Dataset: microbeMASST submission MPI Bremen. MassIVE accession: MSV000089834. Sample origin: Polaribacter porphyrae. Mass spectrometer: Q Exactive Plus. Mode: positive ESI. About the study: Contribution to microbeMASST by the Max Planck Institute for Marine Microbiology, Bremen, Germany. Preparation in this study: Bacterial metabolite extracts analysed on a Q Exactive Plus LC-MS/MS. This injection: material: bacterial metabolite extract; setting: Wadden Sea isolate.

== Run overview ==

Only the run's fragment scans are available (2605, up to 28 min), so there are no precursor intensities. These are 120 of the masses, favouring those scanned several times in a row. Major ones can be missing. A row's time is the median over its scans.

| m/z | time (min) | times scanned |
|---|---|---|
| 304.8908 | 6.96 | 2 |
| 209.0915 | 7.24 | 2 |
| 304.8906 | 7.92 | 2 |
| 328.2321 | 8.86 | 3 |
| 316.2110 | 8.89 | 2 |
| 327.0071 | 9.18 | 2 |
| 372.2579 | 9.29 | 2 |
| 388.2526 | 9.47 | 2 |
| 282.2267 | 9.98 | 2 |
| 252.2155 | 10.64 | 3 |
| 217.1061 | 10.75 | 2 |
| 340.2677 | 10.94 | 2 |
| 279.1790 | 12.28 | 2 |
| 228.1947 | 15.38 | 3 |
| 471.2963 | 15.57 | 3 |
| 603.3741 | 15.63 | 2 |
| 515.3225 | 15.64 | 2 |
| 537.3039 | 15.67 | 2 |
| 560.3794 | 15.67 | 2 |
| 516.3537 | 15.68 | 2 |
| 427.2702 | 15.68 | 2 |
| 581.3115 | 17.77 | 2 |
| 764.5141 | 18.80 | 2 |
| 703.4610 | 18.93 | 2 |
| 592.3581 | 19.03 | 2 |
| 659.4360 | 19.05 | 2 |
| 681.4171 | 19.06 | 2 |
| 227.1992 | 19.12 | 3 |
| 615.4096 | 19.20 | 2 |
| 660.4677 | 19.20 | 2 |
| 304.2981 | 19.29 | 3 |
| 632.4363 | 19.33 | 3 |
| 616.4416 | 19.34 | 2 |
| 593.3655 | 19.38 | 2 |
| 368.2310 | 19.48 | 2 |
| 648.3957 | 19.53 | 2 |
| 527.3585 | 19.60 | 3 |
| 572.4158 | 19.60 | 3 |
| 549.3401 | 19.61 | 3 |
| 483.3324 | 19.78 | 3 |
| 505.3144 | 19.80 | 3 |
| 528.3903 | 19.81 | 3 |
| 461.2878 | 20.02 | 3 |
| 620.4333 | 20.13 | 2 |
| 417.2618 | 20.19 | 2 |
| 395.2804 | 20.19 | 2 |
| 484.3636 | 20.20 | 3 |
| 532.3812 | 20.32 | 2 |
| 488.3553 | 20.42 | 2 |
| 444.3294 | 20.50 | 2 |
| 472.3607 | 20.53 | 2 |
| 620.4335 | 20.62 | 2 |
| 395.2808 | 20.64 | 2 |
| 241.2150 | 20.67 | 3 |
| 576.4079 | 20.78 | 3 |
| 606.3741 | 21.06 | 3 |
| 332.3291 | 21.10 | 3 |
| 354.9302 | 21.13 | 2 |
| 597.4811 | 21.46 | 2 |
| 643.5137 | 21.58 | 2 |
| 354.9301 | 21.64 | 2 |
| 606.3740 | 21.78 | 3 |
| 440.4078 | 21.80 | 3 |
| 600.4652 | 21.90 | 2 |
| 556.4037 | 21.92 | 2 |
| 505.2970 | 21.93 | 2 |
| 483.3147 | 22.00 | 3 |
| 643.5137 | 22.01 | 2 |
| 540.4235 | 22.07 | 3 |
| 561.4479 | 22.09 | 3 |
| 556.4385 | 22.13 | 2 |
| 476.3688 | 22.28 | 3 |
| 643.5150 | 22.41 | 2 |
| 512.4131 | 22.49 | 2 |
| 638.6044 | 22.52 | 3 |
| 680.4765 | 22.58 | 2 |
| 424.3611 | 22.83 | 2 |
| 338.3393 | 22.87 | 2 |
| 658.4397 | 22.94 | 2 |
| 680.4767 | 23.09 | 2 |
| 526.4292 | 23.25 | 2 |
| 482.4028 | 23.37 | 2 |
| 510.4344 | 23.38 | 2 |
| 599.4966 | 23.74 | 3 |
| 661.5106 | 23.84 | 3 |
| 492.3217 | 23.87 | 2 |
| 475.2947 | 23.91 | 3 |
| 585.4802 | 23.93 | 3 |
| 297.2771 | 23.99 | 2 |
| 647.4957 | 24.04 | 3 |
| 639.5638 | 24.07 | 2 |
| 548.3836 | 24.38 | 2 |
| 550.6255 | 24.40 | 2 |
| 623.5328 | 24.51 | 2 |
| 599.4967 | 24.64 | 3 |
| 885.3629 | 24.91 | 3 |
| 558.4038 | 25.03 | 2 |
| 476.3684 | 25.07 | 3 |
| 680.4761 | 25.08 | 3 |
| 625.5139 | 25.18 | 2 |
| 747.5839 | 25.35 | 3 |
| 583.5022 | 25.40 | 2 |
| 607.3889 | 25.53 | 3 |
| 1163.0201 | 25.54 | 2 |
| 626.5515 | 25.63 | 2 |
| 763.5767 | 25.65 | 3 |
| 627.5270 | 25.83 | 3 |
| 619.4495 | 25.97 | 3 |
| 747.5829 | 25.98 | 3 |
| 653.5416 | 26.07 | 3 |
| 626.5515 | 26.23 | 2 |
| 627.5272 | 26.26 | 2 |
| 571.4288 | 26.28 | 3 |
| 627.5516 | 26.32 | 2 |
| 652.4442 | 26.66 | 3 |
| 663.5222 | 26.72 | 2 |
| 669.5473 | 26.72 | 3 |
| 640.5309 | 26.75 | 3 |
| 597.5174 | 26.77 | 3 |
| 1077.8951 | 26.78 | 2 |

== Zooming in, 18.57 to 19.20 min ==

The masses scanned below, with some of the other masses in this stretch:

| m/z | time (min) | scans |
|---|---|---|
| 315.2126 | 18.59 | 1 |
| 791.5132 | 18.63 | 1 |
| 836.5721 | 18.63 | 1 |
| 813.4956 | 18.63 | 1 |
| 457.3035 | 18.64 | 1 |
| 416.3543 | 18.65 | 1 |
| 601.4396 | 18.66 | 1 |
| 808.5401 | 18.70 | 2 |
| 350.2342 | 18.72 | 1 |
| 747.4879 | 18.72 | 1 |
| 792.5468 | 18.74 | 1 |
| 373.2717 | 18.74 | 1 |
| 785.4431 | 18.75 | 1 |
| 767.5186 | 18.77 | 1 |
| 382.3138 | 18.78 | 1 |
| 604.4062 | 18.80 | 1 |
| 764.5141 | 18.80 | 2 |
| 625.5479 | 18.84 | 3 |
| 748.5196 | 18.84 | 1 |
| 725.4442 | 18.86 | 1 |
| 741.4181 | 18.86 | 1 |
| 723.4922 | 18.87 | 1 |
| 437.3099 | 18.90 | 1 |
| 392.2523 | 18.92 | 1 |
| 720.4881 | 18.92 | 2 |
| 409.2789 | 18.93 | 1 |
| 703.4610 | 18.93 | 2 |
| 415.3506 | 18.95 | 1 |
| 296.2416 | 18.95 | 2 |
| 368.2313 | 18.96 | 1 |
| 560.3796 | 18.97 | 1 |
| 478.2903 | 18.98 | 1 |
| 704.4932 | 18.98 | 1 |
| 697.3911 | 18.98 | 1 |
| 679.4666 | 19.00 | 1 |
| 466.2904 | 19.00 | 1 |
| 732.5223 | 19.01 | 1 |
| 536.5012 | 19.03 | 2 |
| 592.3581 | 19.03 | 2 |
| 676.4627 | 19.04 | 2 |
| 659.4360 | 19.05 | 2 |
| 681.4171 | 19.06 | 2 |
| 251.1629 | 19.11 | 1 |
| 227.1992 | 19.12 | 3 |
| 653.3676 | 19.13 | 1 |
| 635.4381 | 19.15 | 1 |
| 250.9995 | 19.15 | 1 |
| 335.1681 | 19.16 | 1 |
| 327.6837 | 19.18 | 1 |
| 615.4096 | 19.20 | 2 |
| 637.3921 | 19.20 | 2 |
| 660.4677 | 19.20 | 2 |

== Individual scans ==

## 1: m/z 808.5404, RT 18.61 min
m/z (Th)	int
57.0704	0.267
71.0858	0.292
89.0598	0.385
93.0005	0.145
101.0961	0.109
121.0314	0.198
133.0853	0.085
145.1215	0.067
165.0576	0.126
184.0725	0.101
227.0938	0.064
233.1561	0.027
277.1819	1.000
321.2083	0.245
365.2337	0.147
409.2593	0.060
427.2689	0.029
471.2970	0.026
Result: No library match. No formula scored well. Fragments with one fitting formula: 145.1215 C8H17O2+, 133.0853 C6H13O3+, 101.0961 C6H13O+, 89.0598 C4H9O2+, 71.0858 C5H11+.

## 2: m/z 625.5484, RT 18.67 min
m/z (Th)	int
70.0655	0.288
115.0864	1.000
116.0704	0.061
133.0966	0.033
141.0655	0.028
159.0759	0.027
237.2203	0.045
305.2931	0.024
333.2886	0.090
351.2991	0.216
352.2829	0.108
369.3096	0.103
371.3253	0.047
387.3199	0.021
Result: Tentatively CCCCCCCCCCCCCCCC(=O)OC(CCCCCCCCCCCCC)CC(=O)NC(CCCN)C(=O)O or a related isomer (C37H72N2O5, [M+H]+). Likely class: Carboxylic acids and derivatives.
Annotated peaks: 371.3253 = C21H43N2O3+; 369.3096 = C21H41N2O3+; 352.2829 = C21H38NO3+; 351.2991 = C21H39N2O2+; 333.2886 = C21H37N2O+; 237.2203 = C16H29O+; 116.0704 = C5H10NO2+; 115.0864 = C5H11N2O+; 70.0655 = C4H8N+
Chance of each structure for C37H72N2O5 [M+H]+: 0.42 CCCCCCCCCCCCCCCC(=O)OC(CCCCCCCCCCCCC)CC(=O)NC(CCCN)C(=O)O; 0.04 CCCCCCCCCCCCCCCC(=O)OC(CCCCCCCC)CCCCCCC(=O)NC(CCCN)C(=O)O; 0.54 something else

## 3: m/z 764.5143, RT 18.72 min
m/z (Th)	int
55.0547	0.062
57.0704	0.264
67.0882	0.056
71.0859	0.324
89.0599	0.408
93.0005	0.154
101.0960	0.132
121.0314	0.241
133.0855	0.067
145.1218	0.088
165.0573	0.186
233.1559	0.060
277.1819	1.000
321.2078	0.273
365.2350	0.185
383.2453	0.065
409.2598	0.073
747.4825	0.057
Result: Tentative composition C36H78NO13S+.
Annotated peaks: 409.2598 = C20H41O6S+; 383.2453 = C18H39O6S+; 365.2350 = C18H37O5S+; 233.1559 = C12H25O2S+; 165.0573 = C6H13O3S+; 145.1218 = C8H17O2+; 133.0855 = C6H13O3+; 121.0314 = C4H9O2S+; 101.0960 = C6H13O+; 93.0005 = C2H5O2S+; 89.0599 = C4H9O2+; 71.0859 = C5H11+; 57.0704 = C4H9+; 55.0547 = C4H7+

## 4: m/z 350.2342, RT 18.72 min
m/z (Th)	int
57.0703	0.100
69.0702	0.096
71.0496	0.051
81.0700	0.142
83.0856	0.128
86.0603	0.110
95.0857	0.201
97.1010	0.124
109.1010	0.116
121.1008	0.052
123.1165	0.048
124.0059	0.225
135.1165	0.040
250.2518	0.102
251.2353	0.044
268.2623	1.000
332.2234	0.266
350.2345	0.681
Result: Likely formula C17H35NO4S ([M+H]+, ion C17H36NO4S+).
Annotated peaks: 350.2345 = C17H36NO4S+ precursor; 268.2623 = C17H34NO+; 250.2518 = C17H32N+; 135.1165 = C10H15+; 124.0059 = C2H6NO3S+; 123.1165 = C9H15+; 121.1008 = C9H13+; 109.1010 = C8H13+; 97.1010 = C7H13+; 95.0857 = C7H11+; 86.0603 = C4H8NO+; 83.0856 = C6H11+; 81.0700 = C6H9+; 71.0496 = C4H7O+; 69.0702 = C5H9+; 57.0703 = C4H9+

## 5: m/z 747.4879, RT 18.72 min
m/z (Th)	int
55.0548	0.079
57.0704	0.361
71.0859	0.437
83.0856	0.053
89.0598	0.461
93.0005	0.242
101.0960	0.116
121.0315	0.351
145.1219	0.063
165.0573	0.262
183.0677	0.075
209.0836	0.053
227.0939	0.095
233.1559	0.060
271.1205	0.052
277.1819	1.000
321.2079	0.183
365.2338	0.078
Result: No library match. No formula scored well. Fragments with one fitting formula: 145.1219 C8H17O2+, 101.0960 C6H13O+, 89.0598 C4H9O2+, 83.0856 C6H11+, 71.0859 C5H11+.

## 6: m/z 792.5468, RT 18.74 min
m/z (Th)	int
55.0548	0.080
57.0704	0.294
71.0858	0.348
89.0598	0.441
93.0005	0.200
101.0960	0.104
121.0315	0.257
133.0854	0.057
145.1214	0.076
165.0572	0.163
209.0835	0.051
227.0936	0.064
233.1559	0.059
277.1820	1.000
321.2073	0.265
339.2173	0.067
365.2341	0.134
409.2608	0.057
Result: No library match. No formula scored well. Fragments with one fitting formula: 133.0854 C6H13O3+, 101.0960 C6H13O+, 89.0598 C4H9O2+, 71.0858 C5H11+.

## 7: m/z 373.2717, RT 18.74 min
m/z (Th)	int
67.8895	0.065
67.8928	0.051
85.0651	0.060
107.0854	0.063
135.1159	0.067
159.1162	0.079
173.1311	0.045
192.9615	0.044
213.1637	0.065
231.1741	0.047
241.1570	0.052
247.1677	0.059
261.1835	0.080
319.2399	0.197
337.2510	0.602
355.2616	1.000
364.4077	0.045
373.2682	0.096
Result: [M+H-2H2O]+ of C24H40O5; probably cholic acid, CC(CCC(=O)O)C1CCC2C3C(O)CC4CC(O)CCC4(C)C3CC(O)C12C or a near isomer. Likely class: Steroids and steroid derivatives.
Annotated peaks: 355.2616 = C24H35O2+; 337.2510 = C24H33O+; 261.1835 = C17H25O2+; 231.1741 = C16H23O+; 213.1637 = C16H21+; 159.1162 = C12H15+; 135.1159 = C10H15+; 107.0854 = C8H11+; 85.0651 = C5H9O+

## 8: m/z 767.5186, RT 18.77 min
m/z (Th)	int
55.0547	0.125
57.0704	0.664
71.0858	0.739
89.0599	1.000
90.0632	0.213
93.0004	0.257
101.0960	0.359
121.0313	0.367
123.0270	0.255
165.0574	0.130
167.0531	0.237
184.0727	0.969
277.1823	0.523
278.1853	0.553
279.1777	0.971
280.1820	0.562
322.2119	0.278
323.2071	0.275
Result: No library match. No formula scored well. Fragments with one fitting formula: 101.0960 C6H13O+, 89.0599 C4H9O2+, 71.0858 C5H11+.

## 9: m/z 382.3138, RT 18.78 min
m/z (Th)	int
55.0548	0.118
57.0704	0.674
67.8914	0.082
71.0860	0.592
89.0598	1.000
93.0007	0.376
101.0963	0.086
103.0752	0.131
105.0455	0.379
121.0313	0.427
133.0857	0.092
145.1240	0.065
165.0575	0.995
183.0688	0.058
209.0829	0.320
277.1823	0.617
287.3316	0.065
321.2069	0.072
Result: Tentative composition C19H44NO6+.

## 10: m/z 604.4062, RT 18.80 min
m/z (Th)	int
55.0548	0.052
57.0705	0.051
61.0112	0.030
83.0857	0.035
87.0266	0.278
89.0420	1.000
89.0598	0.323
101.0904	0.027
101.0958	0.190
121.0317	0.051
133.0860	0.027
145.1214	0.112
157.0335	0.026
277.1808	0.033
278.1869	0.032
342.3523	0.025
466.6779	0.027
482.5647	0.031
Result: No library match. No formula scored well. Fragments with one fitting formula: 101.0958 C6H13O+, 89.0598 C4H9O2+.

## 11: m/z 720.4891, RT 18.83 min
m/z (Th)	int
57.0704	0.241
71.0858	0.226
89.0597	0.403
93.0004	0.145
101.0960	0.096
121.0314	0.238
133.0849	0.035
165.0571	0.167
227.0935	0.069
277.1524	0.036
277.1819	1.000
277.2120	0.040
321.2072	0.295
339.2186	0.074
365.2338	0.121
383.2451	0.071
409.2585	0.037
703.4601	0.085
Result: Tentative composition C34H74NO12S+.
Annotated peaks: 383.2451 = C18H39O6S+; 321.2072 = C22H27NO+•; 165.0571 = C6H13O3S+; 121.0314 = C4H9O2S+; 101.0960 = C6H13O+; 93.0004 = C2H5O2S+; 89.0597 = C4H9O2+; 71.0858 = C5H11+; 57.0704 = C4H9+

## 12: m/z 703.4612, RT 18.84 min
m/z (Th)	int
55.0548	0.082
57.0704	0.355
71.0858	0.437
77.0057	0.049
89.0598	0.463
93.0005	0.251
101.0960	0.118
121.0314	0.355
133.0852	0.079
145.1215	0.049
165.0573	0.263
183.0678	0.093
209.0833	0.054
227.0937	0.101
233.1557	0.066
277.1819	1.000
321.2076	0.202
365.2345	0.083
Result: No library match. No formula scored well. Fragments with one fitting formula: 133.0852 C6H13O3+, 101.0960 C6H13O+, 89.0598 C4H9O2+, 71.0858 C5H11+.

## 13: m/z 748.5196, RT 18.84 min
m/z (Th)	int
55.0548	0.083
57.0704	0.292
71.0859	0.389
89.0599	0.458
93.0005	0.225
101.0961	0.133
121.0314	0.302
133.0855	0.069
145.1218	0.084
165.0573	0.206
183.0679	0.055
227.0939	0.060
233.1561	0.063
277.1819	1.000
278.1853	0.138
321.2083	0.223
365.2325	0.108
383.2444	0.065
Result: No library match. No formula scored well. Fragments with one fitting formula: 145.1218 C8H17O2+, 133.0855 C6H13O3+, 101.0961 C6H13O+, 89.0599 C4H9O2+, 71.0859 C5H11+.

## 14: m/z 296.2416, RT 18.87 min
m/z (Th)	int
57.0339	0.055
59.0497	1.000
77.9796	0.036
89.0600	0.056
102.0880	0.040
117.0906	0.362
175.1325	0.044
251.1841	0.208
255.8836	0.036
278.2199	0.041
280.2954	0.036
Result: Likely formula C14H30O5 ([M+NH4]+, ion C14H34NO5+).
Annotated peaks: 251.1841 = C12H27O5+; 117.0906 = C6H13O2+; 89.0600 = C4H9O2+; 59.0497 = C3H7O+; 57.0339 = C3H5O+
Chance of each structure for C14H30O5 [M+NH4]+: 0.27 CCOCC(C)OCC(C)OCC(C)OCC(C)O; 0.08 2-[2-[2-(2-ethoxypropoxy)propoxy]propoxy]propan-1-ol, CCOC(C)COC(C)COC(C)COC(C)CO; 0.03 CCOCCCOCCCOCCCOCCCO (in silico); 0.62 something else

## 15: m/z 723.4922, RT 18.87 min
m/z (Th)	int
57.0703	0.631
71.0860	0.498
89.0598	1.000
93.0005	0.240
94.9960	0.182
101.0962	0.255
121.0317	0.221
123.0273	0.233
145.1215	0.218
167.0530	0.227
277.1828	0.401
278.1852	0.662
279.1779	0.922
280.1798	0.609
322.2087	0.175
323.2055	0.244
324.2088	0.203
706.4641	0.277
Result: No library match. No formula scored well. Fragments with one fitting formula: 145.1215 C8H17O2+, 101.0962 C6H13O+, 89.0598 C4H9O2+.

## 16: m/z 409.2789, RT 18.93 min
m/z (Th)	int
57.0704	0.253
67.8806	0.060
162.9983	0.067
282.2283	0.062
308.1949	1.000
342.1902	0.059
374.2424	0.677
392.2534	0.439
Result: Tentative composition C21H37N4O4+.
Annotated peaks: 392.2534 = C21H34N3O4+; 374.2424 = C21H32N3O3+; 57.0704 = C4H9+

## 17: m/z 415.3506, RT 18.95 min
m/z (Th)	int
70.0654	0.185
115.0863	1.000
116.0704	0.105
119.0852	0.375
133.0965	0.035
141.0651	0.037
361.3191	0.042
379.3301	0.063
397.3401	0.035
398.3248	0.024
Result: Likely formula C23H46N2O4 ([M+H]+, ion C23H47N2O4+). Likely class: Carboxylic acids and derivatives.
Annotated peaks: 379.3301 = C23H43N2O2+; 119.0852 = C9H11+; 116.0704 = C5H10NO2+; 115.0863 = C5H11N2O+; 70.0654 = C4H8N+
Chance of each structure for C23H46N2O4 [M+H]+: 0.19 3-hydroxyoctadecanoyl ornithine, CCCCCCCCCCCCCCCC(O)CC(=O)NC(CCCN)C(=O)O; 0.81 something else

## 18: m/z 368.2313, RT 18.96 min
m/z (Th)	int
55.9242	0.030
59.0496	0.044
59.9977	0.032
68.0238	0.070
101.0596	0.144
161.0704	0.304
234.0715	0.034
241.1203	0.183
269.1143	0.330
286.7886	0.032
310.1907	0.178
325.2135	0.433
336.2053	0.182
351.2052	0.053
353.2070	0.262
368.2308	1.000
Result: Likely formula C22H29N3O2 ([M+H]+, ion C22H30N3O2+).
Annotated peaks: 368.2308 = C22H30N3O2+ precursor; 351.2052 = C22H27N2O2+; 336.2053 = C21H26N3O+; 325.2135 = C20H27N3O+•; 310.1907 = C19H24N3O+; 241.1203 = C14H15N3O+•; 161.0704 = C9H9N2O+; 101.0596 = C5H9O2+; 59.0496 = C3H7O+
Chance of each structure for C22H29N3O2 [M+H]+: 0.14 CCCCCCCc1c(C)[nH]c(C=C2N=C(c3ccc[nH]3)C=C2O)c1OC (in silico); 0.03 CCCCCCCc1c(C)[nH]c(C=C2N=C(c3ccc[nH]3)C=C2OC)c1O (in silico); 0.83 something else

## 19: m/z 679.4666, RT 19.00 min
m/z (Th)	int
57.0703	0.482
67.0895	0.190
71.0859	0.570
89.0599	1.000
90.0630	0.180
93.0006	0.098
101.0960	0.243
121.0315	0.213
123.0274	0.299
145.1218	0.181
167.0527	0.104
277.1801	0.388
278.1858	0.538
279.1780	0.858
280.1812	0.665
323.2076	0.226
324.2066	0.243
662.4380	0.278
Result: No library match. No formula scored well. Fragments with one fitting formula: 145.1218 C8H17O2+, 101.0960 C6H13O+, 89.0599 C4H9O2+, 71.0859 C5H11+.

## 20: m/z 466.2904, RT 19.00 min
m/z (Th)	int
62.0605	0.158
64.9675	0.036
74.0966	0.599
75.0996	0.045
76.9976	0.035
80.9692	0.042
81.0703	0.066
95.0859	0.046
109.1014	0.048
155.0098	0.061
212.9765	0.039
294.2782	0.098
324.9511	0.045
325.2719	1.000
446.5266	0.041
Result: Fragments are those of a lysophosphatidylethanolamine. Mass fits LPE 17:1, C22H44NO7P, as [M+H]+. The chain is known only by its carbons and double bonds.
Annotated peaks: 294.2782 = C19H36NO+; 155.0098 = C3H8O5P+; 109.1014 = C8H13+; 95.0859 = C7H11+; 81.0703 = C6H9+; 74.0966 = C4H12N+; 62.0605 = C2H8NO+

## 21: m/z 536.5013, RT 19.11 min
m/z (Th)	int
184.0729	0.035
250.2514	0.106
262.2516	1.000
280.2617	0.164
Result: Likely formula C34H65NO3 ([M+H]+, ion C34H66NO3+). Likely class: Sphingolipids.
Annotated peaks: 262.2516 = C18H32N+

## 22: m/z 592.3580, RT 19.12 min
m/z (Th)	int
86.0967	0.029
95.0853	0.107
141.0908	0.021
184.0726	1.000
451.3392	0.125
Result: The ion is C29H55NO9P+. Likely class: Glycerophospholipids.
Annotated peaks: 184.0726 = C5H15NO4P+; 95.0853 = C7H11+

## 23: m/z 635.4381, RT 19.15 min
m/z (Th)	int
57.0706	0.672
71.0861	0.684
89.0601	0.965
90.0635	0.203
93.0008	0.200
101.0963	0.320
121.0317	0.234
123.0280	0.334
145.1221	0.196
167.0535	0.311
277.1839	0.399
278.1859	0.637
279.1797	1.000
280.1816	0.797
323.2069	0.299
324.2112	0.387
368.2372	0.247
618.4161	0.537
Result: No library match. No formula scored well. Fragments with one fitting formula: 145.1221 C8H17O2+, 101.0963 C6H13O+.

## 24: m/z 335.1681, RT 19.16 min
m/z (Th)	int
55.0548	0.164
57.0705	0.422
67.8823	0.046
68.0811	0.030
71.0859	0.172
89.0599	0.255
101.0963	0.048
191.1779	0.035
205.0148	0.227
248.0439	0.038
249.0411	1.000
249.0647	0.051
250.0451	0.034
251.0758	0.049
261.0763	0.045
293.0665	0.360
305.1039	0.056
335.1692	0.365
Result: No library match. No formula scored well. Fragments with one fitting formula: 89.0599 C4H9O2+, 71.0859 C5H11+.

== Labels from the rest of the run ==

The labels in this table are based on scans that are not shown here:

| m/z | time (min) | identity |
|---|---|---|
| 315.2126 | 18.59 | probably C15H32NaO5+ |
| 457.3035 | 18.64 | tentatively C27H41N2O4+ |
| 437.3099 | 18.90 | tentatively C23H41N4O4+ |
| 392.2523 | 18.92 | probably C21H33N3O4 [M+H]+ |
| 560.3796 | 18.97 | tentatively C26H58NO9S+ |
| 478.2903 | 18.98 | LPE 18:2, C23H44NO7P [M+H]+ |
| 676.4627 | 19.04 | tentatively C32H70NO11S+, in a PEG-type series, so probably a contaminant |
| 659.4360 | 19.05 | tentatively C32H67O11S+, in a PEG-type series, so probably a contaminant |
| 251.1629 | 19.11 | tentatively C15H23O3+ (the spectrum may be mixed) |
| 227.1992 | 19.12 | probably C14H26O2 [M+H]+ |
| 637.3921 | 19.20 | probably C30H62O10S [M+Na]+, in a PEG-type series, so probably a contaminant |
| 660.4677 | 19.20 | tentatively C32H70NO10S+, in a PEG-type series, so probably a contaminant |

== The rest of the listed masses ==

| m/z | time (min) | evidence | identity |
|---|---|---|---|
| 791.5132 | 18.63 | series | probably an ethoxylated polymer, in a series 44.026 Da apart in neutral mass |
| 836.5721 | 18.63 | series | probably an ethoxylated polymer, in a series 44.026 Da apart in neutral mass |
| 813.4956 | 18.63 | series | probably an ethoxylated polymer, in a series 44.026 Da apart in neutral mass |
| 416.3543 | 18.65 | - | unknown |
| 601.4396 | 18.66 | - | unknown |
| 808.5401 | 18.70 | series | probably an ethoxylated polymer, in a series 44.026 Da apart in neutral mass |
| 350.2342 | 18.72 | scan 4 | probably C17H35NO4S [M+H]+ |
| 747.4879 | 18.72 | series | probably an ethoxylated polymer, in a series 44.026 Da apart in neutral mass |
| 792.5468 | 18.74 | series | probably an ethoxylated polymer, in a series 44.026 Da apart in neutral mass |
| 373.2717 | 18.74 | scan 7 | likely cholic acid or an isomer, C24H40O5 [M+H-2H2O]+ |
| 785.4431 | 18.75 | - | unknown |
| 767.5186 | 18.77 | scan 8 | unknown |
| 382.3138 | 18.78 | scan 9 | tentatively C19H44NO6+ |
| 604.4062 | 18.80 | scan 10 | unknown |
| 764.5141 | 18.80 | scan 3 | tentatively C36H78NO13S+, in a PEG-type series, so probably a contaminant |
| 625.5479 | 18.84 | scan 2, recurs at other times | tentatively CCCCCCCCCCCCCCCC(=O)OC(CCCCCCCCCCCCC)CC(=O)NC(CCCN)C(=O)O or an isomer, C37H72N2O5 [M+H]+ (perhaps background, or a peak's tail) |
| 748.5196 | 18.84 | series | probably an ethoxylated polymer, in a series 44.026 Da apart in neutral mass |
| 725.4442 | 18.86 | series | probably an ethoxylated polymer, in a series 44.026 Da apart in neutral mass |
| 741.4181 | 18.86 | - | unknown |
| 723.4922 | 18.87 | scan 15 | unknown |
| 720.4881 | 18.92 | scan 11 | tentatively C34H74NO12S+, in a PEG-type series, so probably a contaminant |
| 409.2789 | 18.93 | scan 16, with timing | probably [M+NH4]+ of the molecule that gives 392.2523 (C21H33N3O4) |
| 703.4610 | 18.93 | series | probably an ethoxylated polymer, in a series 44.026 Da apart in neutral mass |
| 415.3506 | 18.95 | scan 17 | probably C23H46N2O4 [M+H]+ |
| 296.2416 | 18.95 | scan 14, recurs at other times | probably C14H30O5 [M+NH4]+ (perhaps background, or a peak's tail) |
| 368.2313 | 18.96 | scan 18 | probably C22H29N3O2 [M+H]+ |
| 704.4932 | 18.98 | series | probably an ethoxylated polymer, in a series 44.026 Da apart in neutral mass |
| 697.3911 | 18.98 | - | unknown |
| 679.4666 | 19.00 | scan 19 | unknown |
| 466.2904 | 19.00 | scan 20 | LPE 17:1, C22H44NO7P [M+H]+ |
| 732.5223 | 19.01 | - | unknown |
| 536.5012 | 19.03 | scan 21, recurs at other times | probably C34H65NO3 [M+H]+ (perhaps background, or a peak's tail) |
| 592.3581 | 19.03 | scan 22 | C29H55NO9P+ |
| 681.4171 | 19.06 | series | probably an ethoxylated polymer, in a series 44.026 Da apart in neutral mass |
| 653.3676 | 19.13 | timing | probably [M+K]+ of the molecule that gives 637.3921 (C30H62O10S), in a PEG-type series, so probably a contaminant |
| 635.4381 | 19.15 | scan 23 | unknown |
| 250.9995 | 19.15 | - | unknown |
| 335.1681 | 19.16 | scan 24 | unknown |
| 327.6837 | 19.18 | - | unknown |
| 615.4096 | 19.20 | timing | probably [M+H]+ of the molecule that gives 637.3921 (C30H62O10S), in a PEG-type series, so probably a contaminant |

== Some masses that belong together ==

- At 18.92 min, 2 masses probably come from one molecule, C21H33N3O4: 392.2523 [M+H]+ and 409.2789 [M+NH4]+.
- At 19.20 min, 3 masses probably come from one molecule, C30H62O10S, in a PEG-type series, so probably a contaminant: 637.3921 [M+Na]+, 615.4096 [M+H]+ and 653.3676 [M+K]+.